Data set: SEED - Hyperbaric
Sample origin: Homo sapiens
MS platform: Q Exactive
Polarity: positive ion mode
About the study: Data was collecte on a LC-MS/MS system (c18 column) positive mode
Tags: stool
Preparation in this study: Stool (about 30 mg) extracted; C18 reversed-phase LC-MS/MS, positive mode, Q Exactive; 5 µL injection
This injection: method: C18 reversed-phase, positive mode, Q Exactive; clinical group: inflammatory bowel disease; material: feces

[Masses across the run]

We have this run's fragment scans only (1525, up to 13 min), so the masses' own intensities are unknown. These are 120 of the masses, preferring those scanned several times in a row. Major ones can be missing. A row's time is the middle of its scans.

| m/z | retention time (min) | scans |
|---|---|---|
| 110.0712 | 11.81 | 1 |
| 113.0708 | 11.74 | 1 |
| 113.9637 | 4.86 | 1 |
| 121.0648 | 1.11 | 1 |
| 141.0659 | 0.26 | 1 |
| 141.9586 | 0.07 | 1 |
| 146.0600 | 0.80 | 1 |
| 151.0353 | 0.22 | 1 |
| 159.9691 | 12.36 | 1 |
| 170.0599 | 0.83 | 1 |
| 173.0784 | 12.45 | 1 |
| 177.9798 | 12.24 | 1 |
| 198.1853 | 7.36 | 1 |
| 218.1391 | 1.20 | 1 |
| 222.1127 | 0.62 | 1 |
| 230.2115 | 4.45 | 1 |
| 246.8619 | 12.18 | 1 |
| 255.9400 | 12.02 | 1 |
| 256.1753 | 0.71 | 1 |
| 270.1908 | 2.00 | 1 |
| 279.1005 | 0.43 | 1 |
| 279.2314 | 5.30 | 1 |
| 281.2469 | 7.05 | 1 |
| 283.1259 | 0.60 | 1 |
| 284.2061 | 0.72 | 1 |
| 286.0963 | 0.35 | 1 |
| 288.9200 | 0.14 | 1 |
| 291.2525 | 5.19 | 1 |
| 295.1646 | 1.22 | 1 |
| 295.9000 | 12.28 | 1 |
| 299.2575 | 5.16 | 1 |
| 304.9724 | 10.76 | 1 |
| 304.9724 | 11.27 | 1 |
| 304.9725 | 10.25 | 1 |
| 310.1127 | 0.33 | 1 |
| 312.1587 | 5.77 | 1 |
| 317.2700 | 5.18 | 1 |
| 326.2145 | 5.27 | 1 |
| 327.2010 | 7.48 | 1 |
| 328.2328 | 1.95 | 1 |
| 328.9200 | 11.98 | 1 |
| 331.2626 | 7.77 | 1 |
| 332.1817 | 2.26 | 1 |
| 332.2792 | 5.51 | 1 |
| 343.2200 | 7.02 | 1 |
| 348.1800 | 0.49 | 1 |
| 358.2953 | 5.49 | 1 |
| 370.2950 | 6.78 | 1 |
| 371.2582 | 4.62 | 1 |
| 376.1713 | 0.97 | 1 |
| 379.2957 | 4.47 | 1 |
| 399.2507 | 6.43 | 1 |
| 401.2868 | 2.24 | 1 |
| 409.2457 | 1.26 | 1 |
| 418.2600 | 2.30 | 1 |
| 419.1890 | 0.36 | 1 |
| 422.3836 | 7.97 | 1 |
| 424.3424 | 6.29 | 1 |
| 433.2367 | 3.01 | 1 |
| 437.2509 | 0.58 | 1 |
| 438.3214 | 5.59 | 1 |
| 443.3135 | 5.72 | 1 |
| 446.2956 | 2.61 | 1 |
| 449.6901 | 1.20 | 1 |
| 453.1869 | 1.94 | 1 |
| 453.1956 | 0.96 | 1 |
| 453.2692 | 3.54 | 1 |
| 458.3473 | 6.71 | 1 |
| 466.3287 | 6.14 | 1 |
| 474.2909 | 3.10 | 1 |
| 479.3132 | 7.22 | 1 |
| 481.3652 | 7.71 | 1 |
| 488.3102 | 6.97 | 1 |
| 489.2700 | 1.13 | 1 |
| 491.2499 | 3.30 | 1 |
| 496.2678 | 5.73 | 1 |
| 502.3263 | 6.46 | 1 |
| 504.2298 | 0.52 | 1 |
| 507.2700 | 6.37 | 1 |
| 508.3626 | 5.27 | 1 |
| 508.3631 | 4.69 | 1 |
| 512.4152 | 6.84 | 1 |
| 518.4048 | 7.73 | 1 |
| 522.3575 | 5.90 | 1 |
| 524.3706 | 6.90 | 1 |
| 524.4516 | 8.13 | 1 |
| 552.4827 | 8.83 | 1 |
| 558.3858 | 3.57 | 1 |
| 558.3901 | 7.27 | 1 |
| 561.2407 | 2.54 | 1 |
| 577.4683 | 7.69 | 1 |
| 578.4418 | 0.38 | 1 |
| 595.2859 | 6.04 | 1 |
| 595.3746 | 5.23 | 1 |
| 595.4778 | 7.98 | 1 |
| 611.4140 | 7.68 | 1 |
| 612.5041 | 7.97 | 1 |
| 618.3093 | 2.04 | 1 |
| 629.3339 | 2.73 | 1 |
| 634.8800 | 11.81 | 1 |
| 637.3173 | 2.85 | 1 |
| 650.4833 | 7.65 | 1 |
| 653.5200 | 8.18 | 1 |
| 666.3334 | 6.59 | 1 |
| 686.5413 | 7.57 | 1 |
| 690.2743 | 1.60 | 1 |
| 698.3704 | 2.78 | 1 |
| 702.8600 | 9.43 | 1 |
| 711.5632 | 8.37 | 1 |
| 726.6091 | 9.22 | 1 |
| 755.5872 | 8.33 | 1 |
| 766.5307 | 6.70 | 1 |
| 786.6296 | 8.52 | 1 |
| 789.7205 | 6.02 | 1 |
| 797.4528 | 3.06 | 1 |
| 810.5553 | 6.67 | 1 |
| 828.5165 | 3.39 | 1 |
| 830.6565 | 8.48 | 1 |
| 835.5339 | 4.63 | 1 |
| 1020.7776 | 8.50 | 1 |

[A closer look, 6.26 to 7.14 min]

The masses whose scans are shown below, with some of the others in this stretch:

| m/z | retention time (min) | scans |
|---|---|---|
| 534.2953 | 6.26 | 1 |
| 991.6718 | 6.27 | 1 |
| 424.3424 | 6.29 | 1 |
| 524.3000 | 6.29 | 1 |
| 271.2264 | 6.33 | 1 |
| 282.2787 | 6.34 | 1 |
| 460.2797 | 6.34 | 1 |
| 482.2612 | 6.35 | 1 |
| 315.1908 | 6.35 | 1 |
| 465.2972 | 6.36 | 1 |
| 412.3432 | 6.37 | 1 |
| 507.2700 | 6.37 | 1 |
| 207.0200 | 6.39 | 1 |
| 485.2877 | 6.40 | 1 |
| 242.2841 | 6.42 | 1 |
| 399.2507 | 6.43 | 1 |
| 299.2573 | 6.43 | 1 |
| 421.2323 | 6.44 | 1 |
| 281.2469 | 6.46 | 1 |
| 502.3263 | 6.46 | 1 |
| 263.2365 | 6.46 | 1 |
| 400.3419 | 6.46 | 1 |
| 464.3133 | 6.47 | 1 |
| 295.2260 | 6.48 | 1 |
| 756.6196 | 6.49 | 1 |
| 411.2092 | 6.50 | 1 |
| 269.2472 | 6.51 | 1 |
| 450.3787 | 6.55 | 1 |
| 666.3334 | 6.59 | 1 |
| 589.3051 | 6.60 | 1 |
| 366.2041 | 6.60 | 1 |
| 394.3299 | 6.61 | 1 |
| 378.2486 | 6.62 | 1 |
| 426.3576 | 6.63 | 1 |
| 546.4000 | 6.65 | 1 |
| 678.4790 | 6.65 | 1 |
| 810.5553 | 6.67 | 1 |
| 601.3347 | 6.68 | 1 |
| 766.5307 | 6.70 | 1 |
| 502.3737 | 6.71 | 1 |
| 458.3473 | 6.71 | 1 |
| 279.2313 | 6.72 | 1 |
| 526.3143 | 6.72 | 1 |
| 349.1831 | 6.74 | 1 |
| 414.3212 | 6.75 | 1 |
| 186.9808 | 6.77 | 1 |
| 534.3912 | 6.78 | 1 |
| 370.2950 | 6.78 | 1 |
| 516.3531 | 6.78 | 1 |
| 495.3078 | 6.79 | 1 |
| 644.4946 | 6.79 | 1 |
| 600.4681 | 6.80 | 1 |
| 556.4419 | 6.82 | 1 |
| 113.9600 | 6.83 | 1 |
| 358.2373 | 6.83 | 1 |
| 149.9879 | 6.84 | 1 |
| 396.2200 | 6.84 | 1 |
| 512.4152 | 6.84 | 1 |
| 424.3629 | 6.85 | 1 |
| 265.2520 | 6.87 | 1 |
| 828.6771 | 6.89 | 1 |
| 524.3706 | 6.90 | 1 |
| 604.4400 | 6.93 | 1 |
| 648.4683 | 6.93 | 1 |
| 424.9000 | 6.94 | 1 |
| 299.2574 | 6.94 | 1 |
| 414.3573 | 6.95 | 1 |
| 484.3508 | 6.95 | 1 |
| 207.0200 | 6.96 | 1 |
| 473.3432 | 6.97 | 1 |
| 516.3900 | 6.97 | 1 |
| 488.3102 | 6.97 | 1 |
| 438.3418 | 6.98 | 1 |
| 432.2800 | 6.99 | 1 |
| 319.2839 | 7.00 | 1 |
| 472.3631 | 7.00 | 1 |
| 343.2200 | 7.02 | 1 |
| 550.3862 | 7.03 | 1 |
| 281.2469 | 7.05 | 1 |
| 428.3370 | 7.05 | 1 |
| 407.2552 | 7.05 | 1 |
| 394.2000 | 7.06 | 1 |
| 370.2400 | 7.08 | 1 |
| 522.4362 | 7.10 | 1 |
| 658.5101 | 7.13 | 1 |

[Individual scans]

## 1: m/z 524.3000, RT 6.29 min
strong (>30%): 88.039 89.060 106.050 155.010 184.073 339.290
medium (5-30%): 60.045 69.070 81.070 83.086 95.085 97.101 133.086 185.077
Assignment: Probably LPS 18:1, C24H46NO9P, as [M+H]+. (p = 0.88).
Annotated peaks:
  m/z 339.290 C21H39O3+
  m/z 184.073 C5H15NO4P+
  m/z 155.010 C3H8O5P+
  m/z 133.086 C6H13O3+
  m/z 106.050 C3H8NO3+
  m/z 97.101 C7H13+
  m/z 95.085 C7H11+
  m/z 89.060 C4H9O2+
  m/z 88.039 C3H6NO2+
  m/z 83.086 C6H11+
  m/z 81.070 C6H9+
  m/z 69.070 C5H9+
  m/z 60.045 C2H6NO+

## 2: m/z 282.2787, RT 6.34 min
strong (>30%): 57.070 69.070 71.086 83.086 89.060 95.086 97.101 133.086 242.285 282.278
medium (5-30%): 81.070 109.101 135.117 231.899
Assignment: Tentative composition C18H36NO+. (p = 0.77).
Annotated peaks:
  m/z 282.278 C18H36NO+ (precursor)
  m/z 135.117 C10H15+
  m/z 109.101 C8H13+
  m/z 97.101 C7H13+
  m/z 95.086 C7H11+
  m/z 83.086 C6H11+
  m/z 81.070 C6H9+
  m/z 71.086 C5H11+
  m/z 69.070 C5H9+
  m/z 57.070 C4H9+

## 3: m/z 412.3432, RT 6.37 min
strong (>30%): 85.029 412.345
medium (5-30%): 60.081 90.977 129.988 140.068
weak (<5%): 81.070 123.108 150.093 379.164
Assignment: A weak lead: CAR 17:1, C24H46NO4, [M]+. (p = 0.59).
Annotated peaks:
  m/z 412.345 C24H46NO4+ (precursor)
  m/z 85.029 C4H5O2+
  m/z 60.081 C3H10N+

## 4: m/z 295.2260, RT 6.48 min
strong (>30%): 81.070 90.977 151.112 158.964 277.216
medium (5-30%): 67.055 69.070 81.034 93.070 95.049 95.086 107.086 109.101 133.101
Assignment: Composition C18H31O3+; not identified further. (p = 1.00).
Annotated peaks:
  m/z 277.216 C18H29O2+
  m/z 151.112 C10H15O+
  m/z 133.101 C10H13+
  m/z 109.101 C8H13+
  m/z 107.086 C8H11+
  m/z 95.086 C7H11+
  m/z 95.049 C6H7O+
  m/z 93.070 C7H9+
  m/z 81.070 C6H9+
  m/z 81.034 C5H5O+
  m/z 69.070 C5H9+
  m/z 67.055 C5H7+

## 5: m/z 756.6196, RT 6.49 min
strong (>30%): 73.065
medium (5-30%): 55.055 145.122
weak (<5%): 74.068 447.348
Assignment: Low-mass fragments fit 145.122 C8H17O2+, 73.065 C4H9O+, 55.055 C4H7+.

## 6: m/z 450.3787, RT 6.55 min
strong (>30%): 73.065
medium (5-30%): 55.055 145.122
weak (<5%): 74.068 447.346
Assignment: Tentatively 1,6,11,16,21,26-hexaoxacyclotriacontane, C1CCOCCCCOCCCCOCCCCOCCCCOCCCCOC1 or a related isomer (C24H48O6, [M+NH4]+). (p = 0.51).
Candidates for C24H48O6 [M+NH4]+, with the chance of each:
  1,6,11,16,21,26-hexaoxacyclotriacontane, C1CCOCCCCOCCCCOCCCCOCCCCOCCCCOC1, p=0.40
  something else, p=0.60
Annotated peaks:
  m/z 145.122 C8H17O2+
  m/z 73.065 C4H9O+
  m/z 55.055 C4H7+

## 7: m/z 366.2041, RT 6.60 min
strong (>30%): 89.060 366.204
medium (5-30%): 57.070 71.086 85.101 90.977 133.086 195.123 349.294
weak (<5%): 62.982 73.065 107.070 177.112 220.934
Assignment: [M+Na]+ of C21H29NO3; best candidate, uncertain: Piperolein B, O=C(CCCCCCC=Cc1ccc2c(c1)OCO2)N1CCCCC1. Another ion of the same compound would help confirm this. (p = 0.54).
Annotated peaks:
  m/z 366.204 C21H29NNaO3+ (precursor)
  m/z 107.070 C4H11O3+
  m/z 85.101 C6H13+
  m/z 73.065 C4H9O+
  m/z 71.086 C5H11+
  m/z 57.070 C4H9+

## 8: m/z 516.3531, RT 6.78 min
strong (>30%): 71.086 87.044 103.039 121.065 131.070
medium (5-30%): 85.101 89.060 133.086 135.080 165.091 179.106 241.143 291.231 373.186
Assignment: Tentatively CCCCCCCCCc1ccc(OCCOCCOCCOCCOCCOCC(=O)O)cc1 or a related isomer (C27H46O8, [M+NH4]+). (p = 0.52).
Candidates for C27H46O8 [M+NH4]+, with the chance of each:
  CCCCCCCCCc1ccc(OCCOCCOCCOCCOCCOCC(=O)O)cc1, p=0.42
  CCC(C)CCC(CC)c1ccc(OCCOCCOCCOCCOCCOCC(=O)O)cc1, p=0.08
  something else, p=0.50
Annotated peaks:
  m/z 373.186 C18H29O8+
  m/z 291.231 C19H31O2+
  m/z 241.143 C13H21O4+
  m/z 179.106 C11H15O2+
  m/z 165.091 C10H13O2+
  m/z 135.080 C9H11O+
  m/z 131.070 C6H11O3+
  m/z 121.065 C8H9O+
  m/z 103.039 C4H7O3+
  m/z 87.044 C4H7O2+
  m/z 85.101 C6H13+
  m/z 71.086 C5H11+

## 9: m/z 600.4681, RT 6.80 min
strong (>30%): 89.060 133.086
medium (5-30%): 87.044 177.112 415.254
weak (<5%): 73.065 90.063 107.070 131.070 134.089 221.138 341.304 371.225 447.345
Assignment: [M+NH4]+ of C30H62O10; probably Polidocanol, CCCCCCCCCCCCOCCOCCOCCOCCOCCOCCOCCOCCOCCO or a near isomer. (p = 0.86).
Annotated peaks:
  m/z 415.254 C18H39O10+
  m/z 177.112 C8H17O4+
  m/z 133.086 C6H13O3+
  m/z 89.060 C4H9O2+
  m/z 87.044 C4H7O2+

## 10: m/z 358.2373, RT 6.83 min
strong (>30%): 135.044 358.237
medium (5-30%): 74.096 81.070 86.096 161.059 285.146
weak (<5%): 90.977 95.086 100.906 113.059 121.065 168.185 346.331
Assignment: Composition C22H32NO3+; not identified further. (p = 1.00). Class: Benzodioxoles.
Annotated peaks:
  m/z 358.237 C22H32NO3+ (precursor)
  m/z 161.059 C10H9O2+
  m/z 135.044 C8H7O2+
  m/z 121.065 C8H9O+
  m/z 113.059 C6H9O2+
  m/z 95.086 C7H11+
  m/z 86.096 C5H12N+
  m/z 81.070 C6H9+
  m/z 74.096 C4H12N+

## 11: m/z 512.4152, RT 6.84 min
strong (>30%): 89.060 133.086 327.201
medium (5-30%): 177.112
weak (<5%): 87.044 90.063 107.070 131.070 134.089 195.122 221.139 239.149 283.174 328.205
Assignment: Likely formula C26H54O8 ([M+NH4]+, ion C26H58NO8+). (p = 0.96). Class: Organooxygen compounds.
Annotated peaks:
  m/z 327.201 C14H31O8+
  m/z 177.112 C8H17O4+
  m/z 133.086 C6H13O3+
  m/z 89.060 C4H9O2+

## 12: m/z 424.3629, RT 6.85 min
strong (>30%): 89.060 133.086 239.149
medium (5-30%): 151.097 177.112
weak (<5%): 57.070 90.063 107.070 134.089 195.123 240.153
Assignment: [M+NH4]+ of C22H46O6; probably Laureth-5, CCCCCCCCCCCCOCCOCCOCCOCCOCCO or a near isomer. (p = 0.78).
Candidates for C22H46O6 [M+NH4]+, with the chance of each:
  Laureth-5, CCCCCCCCCCCCOCCOCCOCCOCCOCCO, p=0.49
  CCCCCCCCCCC(C)OCCOCCOCCOCCOCCO, p=0.17
  CCCCCCCCCC(CC)OCCOCCOCCOCCOCCO, p=0.09
  CCCCCCCC(CCCC)OCCOCCOCCOCCOCCO, p=0.04
  something else, p=0.21
Annotated peaks:
  m/z 239.149 C10H23O6+
  m/z 195.123 C8H19O5+
  m/z 151.097 C6H15O4+

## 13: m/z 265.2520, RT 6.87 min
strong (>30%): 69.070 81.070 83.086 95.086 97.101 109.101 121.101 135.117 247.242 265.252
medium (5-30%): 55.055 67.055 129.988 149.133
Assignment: Composition C18H33O+; not identified further. (p = 1.00). Class: Fatty Acyls.
Annotated peaks:
  m/z 265.252 C18H33O+ (precursor)
  m/z 247.242 C18H31+
  m/z 149.133 C11H17+
  m/z 135.117 C10H15+
  m/z 121.101 C9H13+
  m/z 109.101 C8H13+
  m/z 97.101 C7H13+
  m/z 95.086 C7H11+
  m/z 83.086 C6H11+
  m/z 81.070 C6H9+
  m/z 69.070 C5H9+
  m/z 67.055 C5H7+
  m/z 55.055 C4H7+

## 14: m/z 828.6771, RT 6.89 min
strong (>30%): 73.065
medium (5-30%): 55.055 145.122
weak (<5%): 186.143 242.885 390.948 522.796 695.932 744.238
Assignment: Low-mass fragments fit 145.122 C8H17O2+, 73.065 C4H9O+, 55.055 C4H7+.

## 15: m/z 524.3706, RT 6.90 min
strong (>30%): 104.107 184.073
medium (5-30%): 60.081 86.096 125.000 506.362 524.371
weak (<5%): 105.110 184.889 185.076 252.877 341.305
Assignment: LPC 18:0, C26H54NO7P, [M+H]+; lysophosphatidylcholine by its class-specific fragments. The spectrum gives chain length, not branching or attachment site.
Annotated peaks:
  m/z 524.371 C26H55NO7P+ (precursor)
  m/z 506.362 C26H53NO6P+
  m/z 184.073 C5H15NO4P+
  m/z 125.000 C2H6O4P+
  m/z 104.107 C5H14NO+
  m/z 86.096 C5H12N+
  m/z 60.081 C3H10N+

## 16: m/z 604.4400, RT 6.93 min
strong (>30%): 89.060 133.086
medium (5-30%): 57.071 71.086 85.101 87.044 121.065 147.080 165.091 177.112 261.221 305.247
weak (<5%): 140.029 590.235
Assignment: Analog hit: Nonoxynol-9 | CCCCCCCCCc1ccc(OCCOCCOCCOCCOCCOCCOCCOCCOCCO)cc1 | [M+NH4]+ | delta -30.0106 | -CH2O. 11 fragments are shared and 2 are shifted. That gives C32H58O9 ([M+NH4]+). The formula is firmer than the structure.
Annotated peaks:
  m/z 305.247 C20H33O2+
  m/z 261.221 C18H29O+
  m/z 165.091 C10H13O2+
  m/z 147.080 C10H11O+
  m/z 121.065 C8H9O+
  m/z 87.044 C4H7O2+
  m/z 85.101 C6H13+
  m/z 71.086 C5H11+
  m/z 57.071 C4H9+

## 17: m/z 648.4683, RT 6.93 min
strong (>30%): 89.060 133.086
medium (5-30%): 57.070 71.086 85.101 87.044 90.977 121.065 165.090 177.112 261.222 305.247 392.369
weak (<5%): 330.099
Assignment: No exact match. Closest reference: Nonoxynol-9, CCCCCCCCCc1ccc(OCCOCCOCCOCCOCCOCCOCCOCCOCCO)cc1 ([M+NH4]+ 634.4525), shifted by +14.0157 (+CH2). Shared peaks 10, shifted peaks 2. Likely C34H62O10, observed as [M+NH4]+. Most simply one more CH2 (methylated form or homolog), position undetermined. The formula is firmer than the structure.
Annotated peaks:
  m/z 305.247 C20H33O2+
  m/z 261.222 C18H29O+
  m/z 165.090 C10H13O2+
  m/z 121.065 C8H9O+
  m/z 87.044 C4H7O2+
  m/z 85.101 C6H13+
  m/z 71.086 C5H11+
  m/z 57.070 C4H9+

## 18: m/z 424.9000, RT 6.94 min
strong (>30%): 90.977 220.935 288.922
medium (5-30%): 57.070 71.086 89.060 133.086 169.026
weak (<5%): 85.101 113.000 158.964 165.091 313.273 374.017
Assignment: Low-mass fragments fit 89.060 C4H9O2+, 71.086 C5H11+, 57.070 C4H9+. Often a marker: 89.060 (polyethylene glycol unit); isomers are possible.

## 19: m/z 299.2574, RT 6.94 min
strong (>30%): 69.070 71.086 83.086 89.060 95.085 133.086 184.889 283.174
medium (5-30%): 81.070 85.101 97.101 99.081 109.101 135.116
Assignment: Likely formula C18H34O3 ([M+H]+, ion C18H35O3+). (p = 0.75).
Candidates for C18H34O3 [M+H]+, with the chance of each:
  FA 18:1+1O, CCCCCCCCC1OC1CCCCCCCC(=O)O, p=0.06
  10-Oxooctadecanoic acid, CCCCCCCCC(=O)CCCCCCCCC(=O)O, p=0.04
  something else, p=0.90
Annotated peaks:
  m/z 135.116 C10H15+
  m/z 109.101 C8H13+
  m/z 99.081 C6H11O+
  m/z 97.101 C7H13+
  m/z 95.085 C7H11+
  m/z 85.101 C6H13+
  m/z 83.086 C6H11+
  m/z 81.070 C6H9+
  m/z 71.086 C5H11+
  m/z 69.070 C5H9+

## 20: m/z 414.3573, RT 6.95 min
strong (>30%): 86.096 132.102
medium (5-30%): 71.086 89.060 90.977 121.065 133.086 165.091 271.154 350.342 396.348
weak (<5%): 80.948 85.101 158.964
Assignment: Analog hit: 3-hydroxyhexadecanoyl leucine | CCCCCCCCCCCCCC(O)CC(=O)NC(CC(C)C)C(=O)O | [M+H]+ | delta +28.0313 | +C2H4. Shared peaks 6, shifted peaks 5. Likely C24H47NO4, observed as [M+H]+. Treat the relationship as a lead only.
Annotated peaks:
  m/z 396.348 C24H46NO3+
  m/z 350.342 C23H44NO+
  m/z 132.102 C6H14NO2+
  m/z 86.096 C5H12N+
  m/z 85.101 C6H13+
  m/z 71.086 C5H11+

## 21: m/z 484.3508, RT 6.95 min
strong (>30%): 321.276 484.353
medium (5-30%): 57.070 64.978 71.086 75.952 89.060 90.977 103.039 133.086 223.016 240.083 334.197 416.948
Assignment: Low-mass fragments fit 133.086 C6H13O3+, 103.039 C4H7O3+, 89.060 C4H9O2+, 71.086 C5H11+, 57.070 C4H9+.

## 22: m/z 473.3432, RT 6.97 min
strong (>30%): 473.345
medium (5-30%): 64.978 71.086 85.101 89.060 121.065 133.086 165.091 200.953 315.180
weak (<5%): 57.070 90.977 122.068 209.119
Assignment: Low-mass fragments fit 165.091 C10H13O2+, 133.086 C6H13O3+, 121.065 C8H9O+, 89.060 C4H9O2+, 85.101 C6H13+, 71.086 C5H11+, 57.070 C4H9+. Often a marker: 133.086 (polyethylene glycol unit), 89.060 (polyethylene glycol unit); isomers are possible.

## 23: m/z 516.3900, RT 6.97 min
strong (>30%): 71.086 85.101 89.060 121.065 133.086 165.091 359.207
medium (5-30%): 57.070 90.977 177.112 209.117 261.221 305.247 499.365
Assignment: Tentatively CCCCCCCCCCc1ccc(OCCOCCOCCOCCOCCOCCO)cc1 or a related isomer (C28H50O7, [M+NH4]+). (p = 0.52).
Candidates for C28H50O7 [M+NH4]+, with the chance of each:
  CCCCCCCCCCc1ccc(OCCOCCOCCOCCOCCOCCO)cc1, p=0.30
  CCCCCCCC(C)(C)c1ccc(OCCOCCOCCOCCOCCOCCO)cc1 (in silico), p=0.03
  something else, p=0.67
Annotated peaks:
  m/z 499.365 C28H51O7+
  m/z 359.207 C18H31O7+
  m/z 261.221 C18H29O+
  m/z 209.117 C12H17O3+
  m/z 165.091 C10H13O2+
  m/z 121.065 C8H9O+
  m/z 85.101 C6H13+
  m/z 71.086 C5H11+
  m/z 57.070 C4H9+

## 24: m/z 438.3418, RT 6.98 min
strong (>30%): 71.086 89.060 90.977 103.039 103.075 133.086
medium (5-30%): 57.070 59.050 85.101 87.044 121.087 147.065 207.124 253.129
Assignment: Likely formula C22H44O7 ([M+NH4]+, ion C22H48NO7+). (p = 0.96).
Candidates for C22H44O7 [M+NH4]+, with the chance of each:
  3,6,9,12,15-Pentaoxaheptacosanoicacid, CCCCCCCCCCCCOCCOCCOCCOCCOCC(=O)O, p=0.49
  something else, p=0.51
Annotated peaks:
  m/z 253.129 C10H21O7+
  m/z 207.124 C9H19O5+
  m/z 147.065 C6H11O4+
  m/z 133.086 C6H13O3+
  m/z 121.087 C5H13O3+
  m/z 103.075 C5H11O2+
  m/z 103.039 C4H7O3+
  m/z 89.060 C4H9O2+
  m/z 87.044 C4H7O2+
  m/z 85.101 C6H13+
  m/z 71.086 C5H11+
  m/z 59.050 C3H7O+
  m/z 57.070 C4H9+

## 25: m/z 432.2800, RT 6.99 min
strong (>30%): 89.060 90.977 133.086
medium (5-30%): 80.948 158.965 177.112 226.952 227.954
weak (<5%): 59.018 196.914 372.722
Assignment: Tentative composition C18H42NO10+. The call may need more than this one scan. (p = 0.63).
Candidates for C18H38O10 [M+NH4]+, with the chance of each:
  Nonaethylene glycol, OCCOCCOCCOCCOCCOCCOCCOCCOCCO, p=0.42
  something else, p=0.58
Annotated peaks:
  m/z 177.112 C8H17O4+
  m/z 133.086 C6H13O3+
  m/z 89.060 C4H9O2+

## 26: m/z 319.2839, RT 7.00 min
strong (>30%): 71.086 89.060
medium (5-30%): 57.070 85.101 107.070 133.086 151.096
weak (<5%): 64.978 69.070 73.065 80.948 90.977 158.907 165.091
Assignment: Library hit: Triethylene Glycol Monododecyl Ether; C18H38O4; [M+H]+; C(O)COCCOCCOCCCCCCCCCCCC. Branching and double-bond position are not determined by this spectrum.
Annotated peaks:
  m/z 151.096 C6H15O4+
  m/z 107.070 C4H11O3+
  m/z 85.101 C6H13+
  m/z 73.065 C4H9O+
  m/z 71.086 C5H11+
  m/z 57.070 C4H9+

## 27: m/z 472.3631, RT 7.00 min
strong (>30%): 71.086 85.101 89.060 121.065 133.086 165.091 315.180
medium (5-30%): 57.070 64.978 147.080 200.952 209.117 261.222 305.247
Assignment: Likely formula C26H46O6 ([M+NH4]+, ion C26H50NO6+). (p = 0.98).
Candidates for C26H46O6 [M+NH4]+, with the chance of each:
  CCCCCCCC(C)(C)c1ccc(OCCOCCOCCOCCOCCO)cc1 (in silico), p=0.07
  CCCCCCCCCCc1ccc(OCCOCCOCCOCCOCCO)cc1 (in silico), p=0.06
  something else, p=0.87
Annotated peaks:
  m/z 315.180 C16H27O6+
  m/z 209.117 C12H17O3+
  m/z 165.091 C10H13O2+
  m/z 147.080 C10H11O+
  m/z 121.065 C8H9O+
  m/z 85.101 C6H13+
  m/z 71.086 C5H11+
  m/z 57.070 C4H9+

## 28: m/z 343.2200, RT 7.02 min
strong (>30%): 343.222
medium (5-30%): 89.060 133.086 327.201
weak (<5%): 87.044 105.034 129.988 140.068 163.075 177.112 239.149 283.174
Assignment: Appears at about the same time as scan 19, and together they fit one molecule, C18H34O3, as [M+H]+ there and [M+2Na-H]+ here. Going by this scan only: Low-mass fragments fit 133.086 C6H13O3+, 89.060 C4H9O2+. Often a marker: 133.086 (polyethylene glycol unit), 89.060 (polyethylene glycol unit); isomers are possible. Ranked ion formulas (unconfirmed): C15H32N2NaO5+ 0.11.

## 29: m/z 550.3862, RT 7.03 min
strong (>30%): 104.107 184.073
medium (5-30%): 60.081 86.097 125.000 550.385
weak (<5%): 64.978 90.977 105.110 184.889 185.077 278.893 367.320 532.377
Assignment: Lipid: LPC 20:1 (C28H56NO7P, [M+H]+).
Annotated peaks:
  m/z 550.385 C28H57NO7P+ (precursor)
  m/z 532.377 C28H55NO6P+
  m/z 184.073 C5H15NO4P+
  m/z 125.000 C2H6O4P+
  m/z 104.107 C5H14NO+
  m/z 86.097 C5H12N+
  m/z 60.081 C3H10N+

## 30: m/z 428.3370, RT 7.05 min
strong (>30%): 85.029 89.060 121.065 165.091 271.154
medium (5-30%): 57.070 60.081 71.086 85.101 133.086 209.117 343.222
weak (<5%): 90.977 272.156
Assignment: acylcarnitine; CAR 17:1;O; C24H45NO5; [M+H]+. The places of the oxygens and of any double bond are not determined.
Annotated peaks:
  m/z 271.154 C14H23O5+
  m/z 209.117 C12H17O3+
  m/z 165.091 C10H13O2+
  m/z 121.065 C8H9O+
  m/z 85.101 C6H13+
  m/z 85.029 C4H5O2+
  m/z 71.086 C5H11+
  m/z 60.081 C3H10N+
  m/z 57.070 C4H9+

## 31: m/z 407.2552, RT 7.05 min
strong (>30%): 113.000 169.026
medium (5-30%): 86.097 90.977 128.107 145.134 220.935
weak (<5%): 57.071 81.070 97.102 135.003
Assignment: Low-mass fragments fit 145.134 C7H17N2O+, 128.107 C7H14NO+, 86.097 C5H12N+.

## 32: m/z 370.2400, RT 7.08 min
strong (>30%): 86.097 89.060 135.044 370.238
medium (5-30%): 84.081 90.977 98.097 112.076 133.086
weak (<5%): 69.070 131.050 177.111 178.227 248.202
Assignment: Likely formula C23H31NO3 ([M+H]+, ion C23H32NO3+). (p = 0.89).
Annotated peaks:
  m/z 370.238 C23H32NO3+ (precursor)
  m/z 135.044 C8H7O2+
  m/z 131.050 C9H7O+
  m/z 112.076 C6H10NO+
  m/z 98.097 C6H12N+
  m/z 86.097 C5H12N+
  m/z 84.081 C5H10N+
  m/z 69.070 C5H9+

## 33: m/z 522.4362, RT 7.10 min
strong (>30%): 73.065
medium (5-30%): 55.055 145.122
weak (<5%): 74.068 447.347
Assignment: Ranked ion formulas (unconfirmed): C28H60NO7+ 0.76. Assuming C28H60NO7+: peaks explained: 145.122 C8H17O2+, 73.065 C4H9O+, 55.055 C4H7+.

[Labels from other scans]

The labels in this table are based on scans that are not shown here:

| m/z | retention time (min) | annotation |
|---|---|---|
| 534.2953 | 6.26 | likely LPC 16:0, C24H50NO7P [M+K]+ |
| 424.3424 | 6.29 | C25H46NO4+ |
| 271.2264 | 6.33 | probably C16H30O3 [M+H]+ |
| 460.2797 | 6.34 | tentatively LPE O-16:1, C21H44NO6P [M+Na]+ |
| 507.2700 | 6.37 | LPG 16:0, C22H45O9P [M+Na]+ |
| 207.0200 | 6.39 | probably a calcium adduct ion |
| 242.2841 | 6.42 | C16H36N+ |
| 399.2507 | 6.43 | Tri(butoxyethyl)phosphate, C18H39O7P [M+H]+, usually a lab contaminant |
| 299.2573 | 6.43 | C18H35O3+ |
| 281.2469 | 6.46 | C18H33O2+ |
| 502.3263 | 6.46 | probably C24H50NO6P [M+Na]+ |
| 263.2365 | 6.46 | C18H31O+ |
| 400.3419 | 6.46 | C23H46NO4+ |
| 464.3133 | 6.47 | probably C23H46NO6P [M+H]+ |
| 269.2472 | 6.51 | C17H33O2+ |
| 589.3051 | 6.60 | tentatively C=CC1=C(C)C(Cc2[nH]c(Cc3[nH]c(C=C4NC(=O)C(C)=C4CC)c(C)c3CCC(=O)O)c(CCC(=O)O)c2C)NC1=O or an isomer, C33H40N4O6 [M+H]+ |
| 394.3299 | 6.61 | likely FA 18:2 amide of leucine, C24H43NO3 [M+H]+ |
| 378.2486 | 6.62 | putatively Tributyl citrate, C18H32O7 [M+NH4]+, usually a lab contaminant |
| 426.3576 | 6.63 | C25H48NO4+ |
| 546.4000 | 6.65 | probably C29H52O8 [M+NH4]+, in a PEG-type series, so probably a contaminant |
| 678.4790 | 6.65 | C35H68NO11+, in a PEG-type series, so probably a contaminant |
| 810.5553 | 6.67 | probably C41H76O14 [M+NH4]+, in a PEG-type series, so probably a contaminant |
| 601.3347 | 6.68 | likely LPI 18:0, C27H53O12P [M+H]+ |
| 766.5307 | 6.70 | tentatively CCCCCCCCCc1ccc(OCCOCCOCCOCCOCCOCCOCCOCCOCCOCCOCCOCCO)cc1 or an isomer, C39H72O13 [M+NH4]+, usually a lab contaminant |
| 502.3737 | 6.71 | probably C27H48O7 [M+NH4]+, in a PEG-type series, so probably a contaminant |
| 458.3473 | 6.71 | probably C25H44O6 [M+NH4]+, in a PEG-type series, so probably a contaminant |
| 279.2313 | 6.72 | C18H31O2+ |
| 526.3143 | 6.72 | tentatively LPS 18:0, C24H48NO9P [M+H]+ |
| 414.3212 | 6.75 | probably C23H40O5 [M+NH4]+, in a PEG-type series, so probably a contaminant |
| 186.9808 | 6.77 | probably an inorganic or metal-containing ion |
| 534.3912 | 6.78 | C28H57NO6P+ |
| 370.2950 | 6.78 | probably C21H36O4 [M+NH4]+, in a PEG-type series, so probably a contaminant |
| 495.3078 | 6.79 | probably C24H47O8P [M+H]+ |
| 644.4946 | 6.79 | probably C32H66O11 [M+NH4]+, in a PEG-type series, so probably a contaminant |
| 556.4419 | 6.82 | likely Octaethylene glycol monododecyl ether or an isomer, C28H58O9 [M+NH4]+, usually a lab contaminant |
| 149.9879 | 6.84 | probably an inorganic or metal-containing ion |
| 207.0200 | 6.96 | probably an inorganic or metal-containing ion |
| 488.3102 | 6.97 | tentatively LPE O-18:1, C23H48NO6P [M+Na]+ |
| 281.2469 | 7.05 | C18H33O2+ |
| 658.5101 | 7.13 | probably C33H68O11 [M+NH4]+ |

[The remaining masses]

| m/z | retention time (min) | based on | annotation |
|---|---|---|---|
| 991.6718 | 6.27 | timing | probably [2M+H]+ of the molecule that gives 534.2953 (likely LPC 16:0) |
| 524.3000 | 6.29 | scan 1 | likely LPS 18:1, C24H46NO9P [M+H]+ |
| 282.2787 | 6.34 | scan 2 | tentatively C18H36NO+ |
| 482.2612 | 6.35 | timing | probably [M+2Na-H]+ of the molecule that gives 460.2797 (tentatively LPE O-16:1) |
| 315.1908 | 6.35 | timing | probably [M+2Na-H]+ of the molecule that gives 271.2264 (C16H30O3) |
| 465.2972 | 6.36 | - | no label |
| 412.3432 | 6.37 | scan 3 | tentatively CAR 17:1, C24H46NO4 [M]+ |
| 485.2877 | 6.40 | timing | probably [M+H]+ of the molecule that gives 507.2700 (LPG 16:0) |
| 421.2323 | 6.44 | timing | probably [M+Na]+ of the molecule that gives 399.2507 (Tri(butoxyethyl)phosphate), usually a lab contaminant |
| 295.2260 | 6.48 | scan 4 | C18H31O3+ |
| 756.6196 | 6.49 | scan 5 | no label |
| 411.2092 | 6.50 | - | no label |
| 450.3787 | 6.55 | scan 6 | tentatively 1,6,11,16,21,26-hexaoxacyclotriacontane or an isomer, C24H48O6 [M+NH4]+, usually a lab contaminant |
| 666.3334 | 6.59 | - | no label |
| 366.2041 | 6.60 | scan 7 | tentatively Piperolein B, C21H29NO3 [M+Na]+ |
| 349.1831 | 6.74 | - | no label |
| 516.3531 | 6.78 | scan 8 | tentatively CCCCCCCCCc1ccc(OCCOCCOCCOCCOCCOCC(=O)O)cc1 or an isomer, C27H46O8 [M+NH4]+, usually a lab contaminant |
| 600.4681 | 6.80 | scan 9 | likely Polidocanol or an isomer, C30H62O10 [M+NH4]+, usually a lab contaminant |
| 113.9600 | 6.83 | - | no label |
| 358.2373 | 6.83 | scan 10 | C22H32NO3+ |
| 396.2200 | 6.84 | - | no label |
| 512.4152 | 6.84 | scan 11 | probably C26H54O8 [M+NH4]+, in a PEG-type series, so probably a contaminant |
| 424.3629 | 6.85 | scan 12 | likely Laureth-5 or an isomer, C22H46O6 [M+NH4]+, usually a lab contaminant |
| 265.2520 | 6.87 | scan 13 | C18H33O+ |
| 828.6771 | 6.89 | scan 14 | no label |
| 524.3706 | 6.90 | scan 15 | LPC 18:0, C26H54NO7P [M+H]+ |
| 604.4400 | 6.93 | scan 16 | probably C32H58O9 [M+NH4]+ |
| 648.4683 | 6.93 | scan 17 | probably C34H62O10 [M+NH4]+ |
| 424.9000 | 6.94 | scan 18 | no label |
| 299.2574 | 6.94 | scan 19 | probably C18H34O3 [M+H]+ |
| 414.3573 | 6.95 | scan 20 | probably C24H47NO4 [M+H]+ |
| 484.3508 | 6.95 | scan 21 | no label |
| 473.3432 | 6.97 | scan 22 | no label |
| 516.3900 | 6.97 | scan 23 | tentatively CCCCCCCCCCc1ccc(OCCOCCOCCOCCOCCOCCO)cc1 or an isomer, C28H50O7 [M+NH4]+, usually a lab contaminant |
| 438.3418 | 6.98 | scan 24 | probably C22H44O7 [M+NH4]+ |
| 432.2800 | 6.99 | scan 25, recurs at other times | tentatively C18H42NO10+ (perhaps background, or a peak's tail) |
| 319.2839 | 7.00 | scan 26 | putatively Triethylene Glycol Monododecyl Ether or an isomer, C18H38O4 [M+H]+, usually a lab contaminant |
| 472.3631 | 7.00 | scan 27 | probably C26H46O6 [M+NH4]+ |
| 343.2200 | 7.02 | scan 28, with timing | probably [M+2Na-H]+ of the molecule that gives 299.2574 (C18H34O3) |
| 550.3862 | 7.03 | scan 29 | LPC 20:1, C28H56NO7P [M+H]+ |
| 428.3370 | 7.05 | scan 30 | CAR 17:1;O, C24H45NO5 [M+H]+ |
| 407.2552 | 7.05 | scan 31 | no label |
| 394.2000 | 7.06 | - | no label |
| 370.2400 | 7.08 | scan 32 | probably C23H31NO3 [M+H]+ |
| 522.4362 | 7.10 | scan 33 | no label |

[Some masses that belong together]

- At 6.26 min, 2 masses probably come from one molecule, likely LPC 16:0 (C24H50NO7P): 534.2953 [M+K]+ and 991.6718 [2M+H]+.
- At 6.33 min, 2 masses probably come from one molecule, C16H30O3: 271.2264 [M+H]+ and 315.1908 [M+2Na-H]+.
- At 6.34 min, 2 masses probably come from one molecule, tentatively LPE O-16:1 (C21H44NO6P): 460.2797 [M+Na]+ and 482.2612 [M+2Na-H]+.
- At 6.37 min, 2 masses probably come from one molecule, LPG 16:0 (C22H45O9P): 507.2700 [M+Na]+ and 485.2877 [M+H]+.
- At 6.43 min, 2 masses probably come from one molecule, Tri(butoxyethyl)phosphate (C18H39O7P), usually a lab contaminant: 399.2507 [M+H]+ and 421.2323 [M+Na]+.
- At 6.94 min, 2 masses probably come from one molecule, C18H34O3: 299.2574 [M+H]+ and 343.2200 [M+2Na-H]+.